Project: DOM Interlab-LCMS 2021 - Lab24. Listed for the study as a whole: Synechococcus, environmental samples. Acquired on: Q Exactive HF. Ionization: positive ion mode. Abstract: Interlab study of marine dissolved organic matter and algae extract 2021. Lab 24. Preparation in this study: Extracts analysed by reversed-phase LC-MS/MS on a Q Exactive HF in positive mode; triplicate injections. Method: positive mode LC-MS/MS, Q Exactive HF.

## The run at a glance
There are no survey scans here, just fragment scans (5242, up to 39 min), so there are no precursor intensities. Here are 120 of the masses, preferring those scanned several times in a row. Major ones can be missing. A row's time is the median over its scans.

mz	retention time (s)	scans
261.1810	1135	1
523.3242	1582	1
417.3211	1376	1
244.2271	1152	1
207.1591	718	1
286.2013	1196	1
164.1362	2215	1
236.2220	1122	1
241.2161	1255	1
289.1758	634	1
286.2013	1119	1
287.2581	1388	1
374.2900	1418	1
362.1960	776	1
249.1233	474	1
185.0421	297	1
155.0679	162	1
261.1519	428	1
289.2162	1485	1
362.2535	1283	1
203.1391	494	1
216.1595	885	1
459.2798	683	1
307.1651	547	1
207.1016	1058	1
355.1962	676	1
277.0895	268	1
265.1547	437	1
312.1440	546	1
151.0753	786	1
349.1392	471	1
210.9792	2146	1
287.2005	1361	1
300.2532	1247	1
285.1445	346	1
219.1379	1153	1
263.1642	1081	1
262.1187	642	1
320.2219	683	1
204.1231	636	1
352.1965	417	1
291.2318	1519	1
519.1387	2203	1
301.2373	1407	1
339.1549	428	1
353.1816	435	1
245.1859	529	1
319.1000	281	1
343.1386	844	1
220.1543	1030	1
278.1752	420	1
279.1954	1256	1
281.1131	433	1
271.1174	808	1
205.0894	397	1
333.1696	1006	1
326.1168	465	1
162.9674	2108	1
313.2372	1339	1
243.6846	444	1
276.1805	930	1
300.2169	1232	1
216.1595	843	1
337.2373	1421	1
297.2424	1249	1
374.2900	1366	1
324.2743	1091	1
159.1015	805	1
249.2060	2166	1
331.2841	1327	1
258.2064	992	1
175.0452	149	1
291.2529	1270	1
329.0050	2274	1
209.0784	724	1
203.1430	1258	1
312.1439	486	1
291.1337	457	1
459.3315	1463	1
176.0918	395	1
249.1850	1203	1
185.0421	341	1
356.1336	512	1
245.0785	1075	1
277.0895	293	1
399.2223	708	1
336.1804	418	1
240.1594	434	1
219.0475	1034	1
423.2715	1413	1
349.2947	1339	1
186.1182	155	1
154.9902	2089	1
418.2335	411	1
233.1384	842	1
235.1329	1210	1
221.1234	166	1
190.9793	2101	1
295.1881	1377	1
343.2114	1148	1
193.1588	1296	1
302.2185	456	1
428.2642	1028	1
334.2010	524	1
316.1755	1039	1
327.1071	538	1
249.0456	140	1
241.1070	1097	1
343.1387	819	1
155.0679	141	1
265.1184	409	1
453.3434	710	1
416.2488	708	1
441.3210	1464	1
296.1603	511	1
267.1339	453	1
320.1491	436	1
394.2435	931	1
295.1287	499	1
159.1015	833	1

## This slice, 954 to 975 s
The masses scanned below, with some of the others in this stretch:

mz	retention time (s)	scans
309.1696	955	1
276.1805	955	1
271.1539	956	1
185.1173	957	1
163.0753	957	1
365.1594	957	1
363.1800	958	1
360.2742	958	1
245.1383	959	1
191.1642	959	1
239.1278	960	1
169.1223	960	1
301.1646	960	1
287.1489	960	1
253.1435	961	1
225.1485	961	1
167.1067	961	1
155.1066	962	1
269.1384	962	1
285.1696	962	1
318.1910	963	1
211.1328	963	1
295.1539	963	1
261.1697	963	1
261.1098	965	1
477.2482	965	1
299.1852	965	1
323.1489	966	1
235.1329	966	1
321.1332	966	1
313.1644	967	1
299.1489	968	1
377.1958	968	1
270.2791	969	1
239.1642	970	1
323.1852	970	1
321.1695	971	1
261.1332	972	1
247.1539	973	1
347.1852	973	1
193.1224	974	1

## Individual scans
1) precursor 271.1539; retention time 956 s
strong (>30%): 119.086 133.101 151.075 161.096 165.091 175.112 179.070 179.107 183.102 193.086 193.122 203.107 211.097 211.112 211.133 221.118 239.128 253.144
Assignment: Composition C14H23O5+; not identified further.
Peaks:
119.086 C9H11+
133.101 C10H13+
151.075 C9H11O2+
161.096 C11H13O+
165.091 C10H13O2+
175.112 C12H15O+
179.107 C11H15O2+ (loss of C3H8O3)
183.102 C10H15O3+ (loss of C4H8O2)
193.086 C11H13O3+
193.122 C12H17O2+ (loss of C2H6O3)
203.107 C13H15O2+
211.097 C11H15O4+ (loss of C3H8O)
211.133 C12H19O3+ (loss of C2H4O2)
221.118 C13H17O3+
239.128 C13H19O4+ (loss of CH4O)
253.144 C14H21O4+ (loss of H2O)

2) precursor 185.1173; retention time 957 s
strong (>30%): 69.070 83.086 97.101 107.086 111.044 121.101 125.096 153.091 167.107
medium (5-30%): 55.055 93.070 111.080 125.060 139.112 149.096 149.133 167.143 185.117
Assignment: Composition C10H17O3+; not identified further.
Peaks:
55.055 C4H7+
69.070 C5H9+
83.086 C6H11+
93.070 C7H9+ (loss of C3H8O3)
97.101 C7H13+ (loss of C3H4O3)
107.086 C8H11+ (loss of C2H6O3)
111.044 C6H7O2+ (loss of C4H10O)
111.080 C7H11O+ (loss of C3H6O2)
121.101 C9H13+ (loss of CH2O2 + H2O)
125.060 C7H9O2+ (loss of C3H8O)
125.096 C8H13O+ (loss of C2H4O2)
139.112 C9H15O+ (loss of CH2O2)
149.096 C10H13O+ (loss of 2 H2O)
153.091 C9H13O2+ (loss of CH4O)
167.107 C10H15O2+ (loss of H2O)
185.117 C10H17O3+ precursor

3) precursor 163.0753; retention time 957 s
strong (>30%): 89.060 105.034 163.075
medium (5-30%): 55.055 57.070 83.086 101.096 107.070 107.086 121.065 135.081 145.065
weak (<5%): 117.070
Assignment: Composition C10H11O2+; not identified further. A better scan would help confirm this.
Peaks:
55.055 C4H7+
105.034 C7H5O+ (loss of C3H6O)
107.086 C8H11+ (loss of C2O2)
117.070 C9H9+ (loss of CH2O2)
121.065 C8H9O+ (loss of C2H2O)
135.081 C9H11O+ (loss of CO)
145.065 C10H9O+ (loss of H2O)
163.075 C10H11O2+ precursor

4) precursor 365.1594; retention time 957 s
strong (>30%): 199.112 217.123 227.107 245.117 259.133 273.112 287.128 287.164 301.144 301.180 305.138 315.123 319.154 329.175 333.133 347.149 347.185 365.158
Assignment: Ion C19H25O7+, likely [M+H]+ of C19H24O7; structure open.
Peaks:
199.112 C14H15O+
217.123 C14H17O2+
227.107 C15H15O2+
245.117 C15H17O3+
259.133 C16H19O3+
273.112 C16H17O4+ (loss of C3H8O3)
287.128 C17H19O4+ (loss of C2H6O3)
287.164 C18H23O3+ (loss of CH2O4)
301.144 C18H21O4+ (loss of CH2O2 + H2O)
305.138 C17H21O5+ (loss of C2H4O2)
315.123 C18H19O5+
319.154 C18H23O5+ (loss of CH2O2)
333.133 C18H21O6+ (loss of CH4O)
347.149 C19H23O6+ (loss of H2O)
365.158 C19H25O7+ precursor

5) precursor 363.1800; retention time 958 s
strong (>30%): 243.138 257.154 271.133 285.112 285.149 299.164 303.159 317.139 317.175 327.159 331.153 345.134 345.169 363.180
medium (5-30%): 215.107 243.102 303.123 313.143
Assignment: Ion C20H27O6+, likely [M+H]+ of C20H26O6; structure open.
Peaks:
215.107 C14H15O2+
243.102 C15H15O3+
243.138 C16H19O2+
257.154 C17H21O2+
271.133 C17H19O3+ (loss of C3H8O3)
285.112 C17H17O4+
285.149 C18H21O3+ (loss of C2H6O3)
299.164 C19H23O3+ (loss of CH2O2 + H2O)
303.123 C17H19O5+ (loss of C3H8O)
303.159 C18H23O4+ (loss of C2H4O2)
313.143 C19H21O4+
317.139 C18H21O5+ (loss of C2H6O)
317.175 C19H25O4+ (loss of CH2O2)
327.159 C20H23O4+ (loss of 2 H2O)
345.169 C20H25O5+ (loss of H2O)
363.180 C20H27O6+ precursor

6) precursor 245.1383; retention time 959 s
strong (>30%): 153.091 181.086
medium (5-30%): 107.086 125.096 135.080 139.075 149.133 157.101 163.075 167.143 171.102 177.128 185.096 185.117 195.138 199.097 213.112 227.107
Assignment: Ion C12H21O5+, likely [M+H]+ of C12H20O5; structure open.
Peaks:
107.086 C8H11+
125.096 C8H13O+
135.080 C9H11O+
139.075 C8H11O2+
149.133 C11H17+ (loss of CH4O5)
153.091 C9H13O2+ (loss of C3H8O3)
163.075 C10H11O2+
167.143 C11H19O+ (loss of CH2O4)
171.102 C9H15O3+ (loss of C3H6O2)
181.086 C10H13O3+
185.117 C10H17O3+ (loss of C2H4O2)
199.097 C10H15O4+ (loss of C2H6O)
213.112 C11H17O4+ (loss of CH4O)

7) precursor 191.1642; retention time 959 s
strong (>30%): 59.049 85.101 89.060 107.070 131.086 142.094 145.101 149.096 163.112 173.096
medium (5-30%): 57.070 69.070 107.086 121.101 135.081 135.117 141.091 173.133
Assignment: Composition C10H23O3+; not identified further. A better scan would help confirm this.

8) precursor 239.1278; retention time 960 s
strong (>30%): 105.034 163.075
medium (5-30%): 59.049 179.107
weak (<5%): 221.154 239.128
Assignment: Composition C13H19O4+; not identified further. Likely class: Benzene and substituted derivatives.
Peaks:
59.049 C3H7O+
105.034 C7H5O+
163.075 C10H11O2+ (loss of C3H8O2)
179.107 C11H15O2+ (loss of C2H4O2)
239.128 C13H19O4+ precursor

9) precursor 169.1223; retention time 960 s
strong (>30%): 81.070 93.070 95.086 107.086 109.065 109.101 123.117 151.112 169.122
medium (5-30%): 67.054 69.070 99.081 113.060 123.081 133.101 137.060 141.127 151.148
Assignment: Composition C10H17O2+; not identified further.
Peaks:
67.054 C5H7+
69.070 C5H9+
81.070 C6H9+ (loss of C4H8O2)
93.070 C7H9+ (loss of C3H8O2)
95.086 C7H11+ (loss of C3H6O2)
99.081 C6H11O+ (loss of C4H6O)
107.086 C8H11+ (loss of C2H6O2)
109.065 C7H9O+ (loss of C3H8O)
109.101 C8H13+ (loss of C2H4O2)
113.060 C6H9O2+ (loss of C4H8)
123.081 C8H11O+ (loss of C2H6O)
123.117 C9H15+ (loss of CH2O2)
133.101 C10H13+ (loss of 2 H2O)
141.127 C9H17O+ (loss of CO)
151.112 C10H15O+ (loss of H2O)
169.122 C10H17O2+ precursor

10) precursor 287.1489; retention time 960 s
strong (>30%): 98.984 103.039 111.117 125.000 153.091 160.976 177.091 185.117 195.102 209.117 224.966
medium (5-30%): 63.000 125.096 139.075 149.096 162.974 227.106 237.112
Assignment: Ion C14H23O6+, likely [M+H]+ of C14H22O6; structure open.
Peaks:
103.039 C4H7O3+
111.117 C8H15+
125.096 C8H13O+
139.075 C8H11O2+
149.096 C10H13O+
153.091 C9H13O2+
177.091 C11H13O2+
185.117 C10H17O3+
195.102 C11H15O3+ (loss of C3H8O3)
209.117 C12H17O3+ (loss of C2H6O3)
237.112 C13H17O4+

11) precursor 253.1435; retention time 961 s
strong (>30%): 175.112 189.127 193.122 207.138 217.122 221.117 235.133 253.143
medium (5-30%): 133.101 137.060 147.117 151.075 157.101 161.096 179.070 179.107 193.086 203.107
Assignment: Composition C14H21O4+; not identified further.
Peaks:
133.101 C10H13+
137.060 C8H9O2+
147.117 C11H15+
151.075 C9H11O2+
157.101 C12H13+
161.096 C11H13O+ (loss of C3H8O3)
175.112 C12H15O+ (loss of C2H6O3)
179.070 C10H11O3+ (loss of C4H10O)
179.107 C11H15O2+ (loss of C3H6O2)
189.127 C13H17O+ (loss of CH2O2 + H2O)
193.086 C11H13O3+ (loss of C3H8O)
193.122 C12H17O2+ (loss of C2H4O2)
203.107 C13H15O2+
207.138 C13H19O2+ (loss of CH2O2)
217.122 C14H17O2+ (loss of 2 H2O)
221.117 C13H17O3+ (loss of CH4O)
235.133 C14H19O3+ (loss of H2O)
253.143 C14H21O4+ precursor

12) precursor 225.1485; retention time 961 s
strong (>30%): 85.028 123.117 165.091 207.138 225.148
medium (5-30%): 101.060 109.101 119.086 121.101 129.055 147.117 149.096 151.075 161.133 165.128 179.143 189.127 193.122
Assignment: Composition C13H21O3+; not identified further.
Peaks:
85.028 C4H5O2+
101.060 C5H9O2+
109.101 C8H13+
119.086 C9H11+
121.101 C9H13+
123.117 C9H15+
129.055 C6H9O3+ (loss of C7H12)
147.117 C11H15+ (loss of C2H6O3)
149.096 C10H13O+ (loss of C3H8O2)
151.075 C9H11O2+ (loss of C4H10O)
161.133 C12H17+ (loss of CH2O2 + H2O)
165.091 C10H13O2+ (loss of C3H8O)
165.128 C11H17O+ (loss of C2H4O2)
179.143 C12H19O+ (loss of CH2O2)
189.127 C13H17O+ (loss of 2 H2O)
193.122 C12H17O2+ (loss of CH4O)
207.138 C13H19O2+ (loss of H2O)
225.148 C13H21O3+ precursor

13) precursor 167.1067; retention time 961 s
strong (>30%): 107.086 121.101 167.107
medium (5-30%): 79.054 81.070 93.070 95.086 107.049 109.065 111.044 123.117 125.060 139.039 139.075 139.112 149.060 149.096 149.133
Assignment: Ion C10H15O2+, likely [M+H]+ of C10H14O2; structure open.
Peaks:
79.054 C6H7+ (loss of C4H8O2)
81.070 C6H9+ (loss of C4H6O2)
93.070 C7H9+ (loss of C3H6O2)
95.086 C7H11+ (loss of C3H4O2)
107.049 C7H7O+ (loss of C3H8O)
107.086 C8H11+ (loss of C2H4O2)
109.065 C7H9O+ (loss of C3H6O)
111.044 C6H7O2+ (loss of C4H8)
121.101 C9H13+ (loss of CH2O2)
123.117 C9H15+ (loss of CO2)
125.060 C7H9O2+ (loss of C3H6)
139.075 C8H11O2+ (loss of C2H4)
139.112 C9H15O+ (loss of CO)
149.096 C10H13O+ (loss of H2O)
167.107 C10H15O2+ precursor

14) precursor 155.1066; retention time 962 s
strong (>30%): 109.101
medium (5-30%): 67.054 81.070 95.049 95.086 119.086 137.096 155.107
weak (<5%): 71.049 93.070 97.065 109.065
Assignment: Composition C9H15O2+; not identified further.
Peaks:
67.054 C5H7+ (loss of C4H8O2)
71.049 C4H7O+ (loss of C5H8O)
81.070 C6H9+ (loss of C3H6O2)
93.070 C7H9+ (loss of C2H6O2)
95.049 C6H7O+ (loss of C3H8O)
95.086 C7H11+ (loss of C2H4O2)
97.065 C6H9O+ (loss of C3H6O)
109.065 C7H9O+ (loss of C2H6O)
109.101 C8H13+ (loss of CH2O2)
119.086 C9H11+ (loss of 2 H2O)
137.096 C9H13O+ (loss of H2O)
155.107 C9H15O2+ precursor

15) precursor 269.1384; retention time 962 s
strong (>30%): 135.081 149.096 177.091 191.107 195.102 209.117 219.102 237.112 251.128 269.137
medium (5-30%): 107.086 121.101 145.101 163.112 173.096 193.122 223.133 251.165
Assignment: Ion C14H21O5+, likely [M+H]+ of C14H20O5; structure open.
Peaks:
107.086 C8H11+
121.101 C9H13+
135.081 C9H11O+
145.101 C11H13+
149.096 C10H13O+
163.112 C11H15O+
173.096 C12H13O+
177.091 C11H13O2+ (loss of C3H8O3)
191.107 C12H15O2+ (loss of C2H6O3)
193.122 C12H17O2+ (loss of C2H4O3)
195.102 C11H15O3+ (loss of C3H6O2)
209.117 C12H17O3+ (loss of C2H4O2)
219.102 C13H15O3+
223.133 C13H19O3+ (loss of CH2O2)
237.112 C13H17O4+ (loss of CH4O)
251.128 C14H19O4+ (loss of H2O)
269.137 C14H21O5+ precursor

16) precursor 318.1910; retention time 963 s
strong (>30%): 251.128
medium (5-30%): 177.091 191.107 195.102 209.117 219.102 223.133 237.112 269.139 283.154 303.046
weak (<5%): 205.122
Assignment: Ion C15H28NO6+, likely [M+NH4]+ of C15H24O6; structure open.
Peaks:
191.107 C12H15O2+
205.122 C13H17O2+
209.117 C12H17O3+
219.102 C13H15O3+
223.133 C13H19O3+
237.112 C13H17O4+
251.128 C14H19O4+
269.139 C14H21O5+
283.154 C15H23O5+ (loss of H2O + NH3)

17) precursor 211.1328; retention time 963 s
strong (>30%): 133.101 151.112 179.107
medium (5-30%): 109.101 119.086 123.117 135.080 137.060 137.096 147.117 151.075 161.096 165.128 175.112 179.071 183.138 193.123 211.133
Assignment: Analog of Methyl jasmonate (CCC=CCC1C(=O)CCC1CC(=O)OC); mass difference -14.0157, -CH2. Ion C12H19O3+, neutral C12H18O3. Most simply one CH2 fewer (demethylated form or lower homolog), position undetermined. The link is tentative.
Peaks:
109.101 C8H13+
119.086 C9H11+ (loss of C3H8O3)
123.117 C9H15+ (loss of C3H4O3)
133.101 C10H13+ (loss of C2H6O3)
135.080 C9H11O+ (loss of C3H8O2)
137.060 C8H9O2+ (loss of C4H10O)
137.096 C9H13O+ (loss of C3H6O2)
147.117 C11H15+ (loss of CH2O2 + H2O)
151.075 C9H11O2+ (loss of C3H8O)
151.112 C10H15O+ (loss of C2H4O2)
161.096 C11H13O+
165.128 C11H17O+ (loss of CH2O2)
175.112 C12H15O+ (loss of 2 H2O)
179.107 C11H15O2+ (loss of CH4O)
193.123 C12H17O2+ (loss of H2O)
211.133 C12H19O3+ precursor

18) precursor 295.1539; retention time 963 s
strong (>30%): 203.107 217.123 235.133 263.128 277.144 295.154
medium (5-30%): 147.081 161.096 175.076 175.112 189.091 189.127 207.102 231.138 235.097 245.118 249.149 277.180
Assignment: Composition C16H23O5+; not identified further.
Peaks:
147.081 C10H11O+
161.096 C11H13O+
175.076 C11H11O2+
175.112 C12H15O+
189.091 C12H13O2+
189.127 C13H17O+
203.107 C13H15O2+ (loss of C3H8O3)
207.102 C12H15O3+ (loss of C4H8O2)
217.123 C14H17O2+ (loss of C2H6O3)
231.138 C15H19O2+ (loss of CH2O2 + H2O)
235.097 C13H15O4+ (loss of C3H8O)
235.133 C14H19O3+ (loss of C2H4O2)
245.118 C15H17O3+
249.149 C15H21O3+ (loss of CH2O2)
263.128 C15H19O4+ (loss of CH4O)
277.144 C16H21O4+ (loss of H2O)
295.154 C16H23O5+ precursor

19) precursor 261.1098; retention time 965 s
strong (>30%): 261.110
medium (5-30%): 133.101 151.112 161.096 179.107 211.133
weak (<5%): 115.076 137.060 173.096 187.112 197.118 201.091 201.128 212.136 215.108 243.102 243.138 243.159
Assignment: Ion C13H18NaO4+, likely [M+Na]+ of C13H18O4; structure open.
Peaks:
115.076 C6H11O2+
133.101 C10H13+
137.060 C8H9O2+
151.112 C10H15O+
161.096 C11H13O+
173.096 C12H13O+
179.107 C11H15O2+ (loss of C2H3NaO2)
187.112 C13H15O+
197.118 C11H17O3+ (loss of C2HNaO)
201.091 C13H13O2+
261.110 C13H18NaO4+ precursor

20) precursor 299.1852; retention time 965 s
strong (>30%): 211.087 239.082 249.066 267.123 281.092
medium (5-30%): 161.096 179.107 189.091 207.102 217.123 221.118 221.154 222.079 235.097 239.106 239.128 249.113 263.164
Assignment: Probably not a sample metabolite as such: calcium adduct ion, CaC11H30N3O2Na+.

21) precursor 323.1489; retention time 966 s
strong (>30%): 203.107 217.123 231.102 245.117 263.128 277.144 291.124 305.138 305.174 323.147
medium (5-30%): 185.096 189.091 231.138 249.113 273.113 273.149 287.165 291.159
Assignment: Ion C17H23O6+, likely [M+H]+ of C17H22O6; structure open.
Peaks:
185.096 C13H13O+
189.091 C12H13O2+
203.107 C13H15O2+
217.123 C14H17O2+
231.102 C14H15O3+ (loss of C3H8O3)
231.138 C15H19O2+ (loss of C2H4O4)
245.117 C15H17O3+ (loss of C2H6O3)
249.113 C14H17O4+ (loss of C3H6O2)
263.128 C15H19O4+ (loss of C2H4O2)
273.113 C16H17O4+
277.144 C16H21O4+ (loss of CH2O2)
305.138 C17H21O5+ (loss of H2O)
323.147 C17H23O6+ precursor

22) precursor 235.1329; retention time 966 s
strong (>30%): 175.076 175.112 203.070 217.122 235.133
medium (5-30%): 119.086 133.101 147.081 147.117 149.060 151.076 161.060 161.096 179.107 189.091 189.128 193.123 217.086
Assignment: Composition C14H19O3+; not identified further.
Peaks:
119.086 C9H11+
133.101 C10H13+
147.081 C10H11O+ (loss of C4H8O2)
147.117 C11H15+ (loss of C3H4O3)
149.060 C9H9O2+ (loss of C5H10O)
151.076 C9H11O2+ (loss of C5H8O)
161.060 C10H9O2+ (loss of C4H10O)
161.096 C11H13O+ (loss of C3H6O2)
175.076 C11H11O2+ (loss of C3H8O)
175.112 C12H15O+ (loss of C2H4O2)
179.107 C11H15O2+ (loss of C3H4O)
189.091 C12H13O2+ (loss of C2H6O)
189.128 C13H17O+ (loss of CH2O2)
193.123 C12H17O2+ (loss of C2H2O)
217.122 C14H17O2+ (loss of H2O)
235.133 C14H19O3+ precursor

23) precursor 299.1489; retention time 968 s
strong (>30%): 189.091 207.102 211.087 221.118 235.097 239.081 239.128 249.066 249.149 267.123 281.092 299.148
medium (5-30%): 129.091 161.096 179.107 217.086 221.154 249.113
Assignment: Ion C15H23O6+, likely [M+H]+ of C15H22O6; structure open.
Peaks:
129.091 C7H13O2+
161.096 C11H13O+
179.107 C11H15O2+
189.091 C12H13O2+
207.102 C12H15O3+ (loss of C3H8O3)
217.086 C13H13O3+
221.118 C13H17O3+ (loss of C2H6O3)
221.154 C14H21O2+ (loss of CH2O4)
235.097 C13H15O4+
239.128 C13H19O4+ (loss of C2H4O2)
249.113 C14H17O4+
267.123 C14H19O5+ (loss of CH4O)
299.148 C15H23O6+ precursor

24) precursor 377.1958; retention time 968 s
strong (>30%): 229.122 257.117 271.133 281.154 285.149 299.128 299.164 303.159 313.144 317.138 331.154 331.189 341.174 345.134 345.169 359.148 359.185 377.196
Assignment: Ion C21H29O6+, likely [M+H]+ of C21H28O6; structure open.
Peaks:
229.122 C15H17O2+
257.117 C16H17O3+
271.133 C17H19O3+
281.154 C19H21O2+
285.149 C18H21O3+ (loss of C3H8O3)
299.128 C18H19O4+
299.164 C19H23O3+ (loss of C2H6O3)
303.159 C18H23O4+ (loss of C3H6O2)
313.144 C19H21O4+
317.138 C18H21O5+ (loss of C3H8O)
331.154 C19H23O5+ (loss of C2H6O)
345.169 C20H25O5+ (loss of CH4O)
359.185 C21H27O5+ (loss of H2O)
377.196 C21H29O6+ precursor

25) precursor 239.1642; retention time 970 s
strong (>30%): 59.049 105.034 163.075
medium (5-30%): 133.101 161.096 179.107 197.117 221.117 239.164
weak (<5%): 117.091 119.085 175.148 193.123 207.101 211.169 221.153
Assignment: Composition C14H23O3+; not identified further.
Peaks:
59.049 C3H7O+
105.034 C7H5O+
117.091 C6H13O2+
119.085 C9H11+
133.101 C10H13+
161.096 C11H13O+
175.148 C13H19+ (loss of CH2O2 + H2O)
179.107 C11H15O2+ (loss of C3H8O)
193.123 C12H17O2+ (loss of C2H6O)
197.117 C11H17O3+ (loss of C3H6)
211.169 C13H23O2+ (loss of CO)
221.153 C14H21O2+ (loss of H2O)
239.164 C14H23O3+ precursor

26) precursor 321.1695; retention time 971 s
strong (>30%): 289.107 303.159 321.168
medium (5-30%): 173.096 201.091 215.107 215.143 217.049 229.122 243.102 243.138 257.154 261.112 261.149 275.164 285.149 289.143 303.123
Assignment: Tentative composition C18H25O5+.
Peaks:
173.096 C12H13O+
201.091 C13H13O2+
215.107 C14H15O2+
215.143 C15H19O+
229.122 C15H17O2+ (loss of C3H8O3)
243.102 C15H15O3+
243.138 C16H19O2+ (loss of C2H6O3)
257.154 C17H21O2+ (loss of CH2O2 + H2O)
261.112 C15H17O4+ (loss of C3H8O)
261.149 C16H21O3+ (loss of C2H4O2)
275.164 C17H23O3+ (loss of CH2O2)
285.149 C18H21O3+ (loss of 2 H2O)
289.143 C17H21O4+ (loss of CH4O)
303.159 C18H23O4+ (loss of H2O)
321.168 C18H25O5+ precursor

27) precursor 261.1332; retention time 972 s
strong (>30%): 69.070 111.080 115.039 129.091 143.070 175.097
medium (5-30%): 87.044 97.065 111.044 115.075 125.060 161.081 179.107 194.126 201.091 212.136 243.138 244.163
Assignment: Ion C12H21O6+, likely [M+H]+ of C12H20O6; structure open.
Peaks:
69.070 C5H9+
87.044 C4H7O2+
97.065 C6H9O+
111.044 C6H7O2+
111.080 C7H11O+
115.039 C5H7O3+
115.075 C6H11O2+
125.060 C7H9O2+
129.091 C7H13O2+
143.070 C7H11O3+
161.081 C7H13O4+
175.097 C8H15O4+ (loss of C4H6O2)
179.107 C11H15O2+

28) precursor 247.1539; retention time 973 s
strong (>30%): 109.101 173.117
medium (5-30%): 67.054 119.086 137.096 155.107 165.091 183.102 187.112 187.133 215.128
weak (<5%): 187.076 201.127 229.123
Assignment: Tentatively dimethyl 2-hydroxydecanedioate, COC(=O)CCCCCCCC(O)C(=O)OC or a related isomer (C12H22O5, [M+H]+).
Ranked candidates for C12H22O5 [M+H]+:
dimethyl 2-hydroxydecanedioate, COC(=O)CCCCCCCC(O)C(=O)OC 35%
something else 65%
Peaks:
67.054 C5H7+
109.101 C8H13+
119.086 C9H11+
137.096 C9H13O+
155.107 C9H15O2+ (loss of C3H8O3)
165.091 C10H13O2+
173.117 C9H17O3+ (loss of C3H6O2)
183.102 C10H15O3+
187.133 C10H19O3+ (loss of C2H4O2)
215.128 C11H19O4+ (loss of CH4O)

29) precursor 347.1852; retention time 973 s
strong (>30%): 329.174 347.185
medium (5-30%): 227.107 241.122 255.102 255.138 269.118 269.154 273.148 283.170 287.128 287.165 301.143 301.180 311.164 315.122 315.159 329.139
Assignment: Ion C20H27O5+, likely [M+H]+ of C20H26O5; structure open.
Peaks:
227.107 C15H15O2+
241.122 C16H17O2+
255.138 C17H19O2+ (loss of C3H8O3)
269.118 C17H17O3+
269.154 C18H21O2+ (loss of C2H6O3)
273.148 C17H21O3+ (loss of C3H6O2)
283.170 C19H23O2+ (loss of CH2O2 + H2O)
287.128 C17H19O4+ (loss of C3H8O)
287.165 C18H23O3+ (loss of C2H4O2)
301.143 C18H21O4+ (loss of C2H6O)
301.180 C19H25O3+ (loss of CH2O2)
311.164 C20H23O3+ (loss of 2 H2O)
315.159 C19H23O4+ (loss of CH4O)
329.174 C20H25O4+ (loss of H2O)
347.185 C20H27O5+ precursor

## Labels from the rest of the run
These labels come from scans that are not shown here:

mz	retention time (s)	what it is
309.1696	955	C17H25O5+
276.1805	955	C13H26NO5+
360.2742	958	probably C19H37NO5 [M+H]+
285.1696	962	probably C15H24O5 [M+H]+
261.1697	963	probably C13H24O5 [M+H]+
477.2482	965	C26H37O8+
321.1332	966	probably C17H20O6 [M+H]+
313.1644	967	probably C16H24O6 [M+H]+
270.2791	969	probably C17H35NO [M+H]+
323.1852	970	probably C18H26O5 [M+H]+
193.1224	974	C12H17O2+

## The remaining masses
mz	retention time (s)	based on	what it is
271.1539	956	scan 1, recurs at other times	C14H23O5+ (perhaps background, or a peak's tail)
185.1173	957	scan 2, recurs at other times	C10H17O3+ (perhaps background, or a peak's tail)
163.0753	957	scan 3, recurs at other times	probably C10H11O2+ (perhaps background, or a peak's tail)
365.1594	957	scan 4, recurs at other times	probably C19H24O7 [M+H]+ (perhaps background, or a peak's tail)
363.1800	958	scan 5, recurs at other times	probably C20H26O6 [M+H]+ (perhaps background, or a peak's tail)
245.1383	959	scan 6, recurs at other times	probably C12H20O5 [M+H]+ (perhaps background, or a peak's tail)
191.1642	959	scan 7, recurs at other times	probably C10H23O3+ (perhaps background, or a peak's tail)
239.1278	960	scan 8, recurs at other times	C13H19O4+ (perhaps background, or a peak's tail)
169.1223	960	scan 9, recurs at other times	C10H17O2+ (perhaps background, or a peak's tail)
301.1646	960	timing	probably [M+H]+ of the molecule that gives 318.1910 (C15H24O6)
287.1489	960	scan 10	probably C14H22O6 [M+H]+
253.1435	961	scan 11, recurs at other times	C14H21O4+ (perhaps background, or a peak's tail)
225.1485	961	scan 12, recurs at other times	C13H21O3+ (perhaps background, or a peak's tail)
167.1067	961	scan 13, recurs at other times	probably C10H14O2 [M+H]+ (perhaps background, or a peak's tail)
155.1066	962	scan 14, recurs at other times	C9H15O2+ (perhaps background, or a peak's tail)
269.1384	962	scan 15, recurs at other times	probably C14H20O5 [M+H]+ (perhaps background, or a peak's tail)
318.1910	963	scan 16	probably C15H24O6 [M+NH4]+
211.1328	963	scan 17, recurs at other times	C12H19O3+ (perhaps background, or a peak's tail)
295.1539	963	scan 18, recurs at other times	C16H23O5+ (perhaps background, or a peak's tail)
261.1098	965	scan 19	probably C13H18O4 [M+Na]+
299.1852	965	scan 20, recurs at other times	probably a calcium adduct ion (perhaps background, or a peak's tail)
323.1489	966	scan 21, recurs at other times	probably C17H22O6 [M+H]+ (perhaps background, or a peak's tail)
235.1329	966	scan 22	C14H19O3+
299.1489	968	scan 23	probably C15H22O6 [M+H]+
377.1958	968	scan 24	probably C21H28O6 [M+H]+
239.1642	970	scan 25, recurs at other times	C14H23O3+ (perhaps background, or a peak's tail)
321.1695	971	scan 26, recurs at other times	tentatively C18H25O5+ (perhaps background, or a peak's tail)
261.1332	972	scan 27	probably C12H20O6 [M+H]+
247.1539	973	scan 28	tentatively dimethyl 2-hydroxydecanedioate or an isomer, C12H22O5 [M+H]+
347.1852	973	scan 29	probably C20H26O5 [M+H]+

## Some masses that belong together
- At 963 s, 2 masses probably come from one molecule, C15H24O6: 318.1910 [M+NH4]+ and 301.1646 [M+H]+.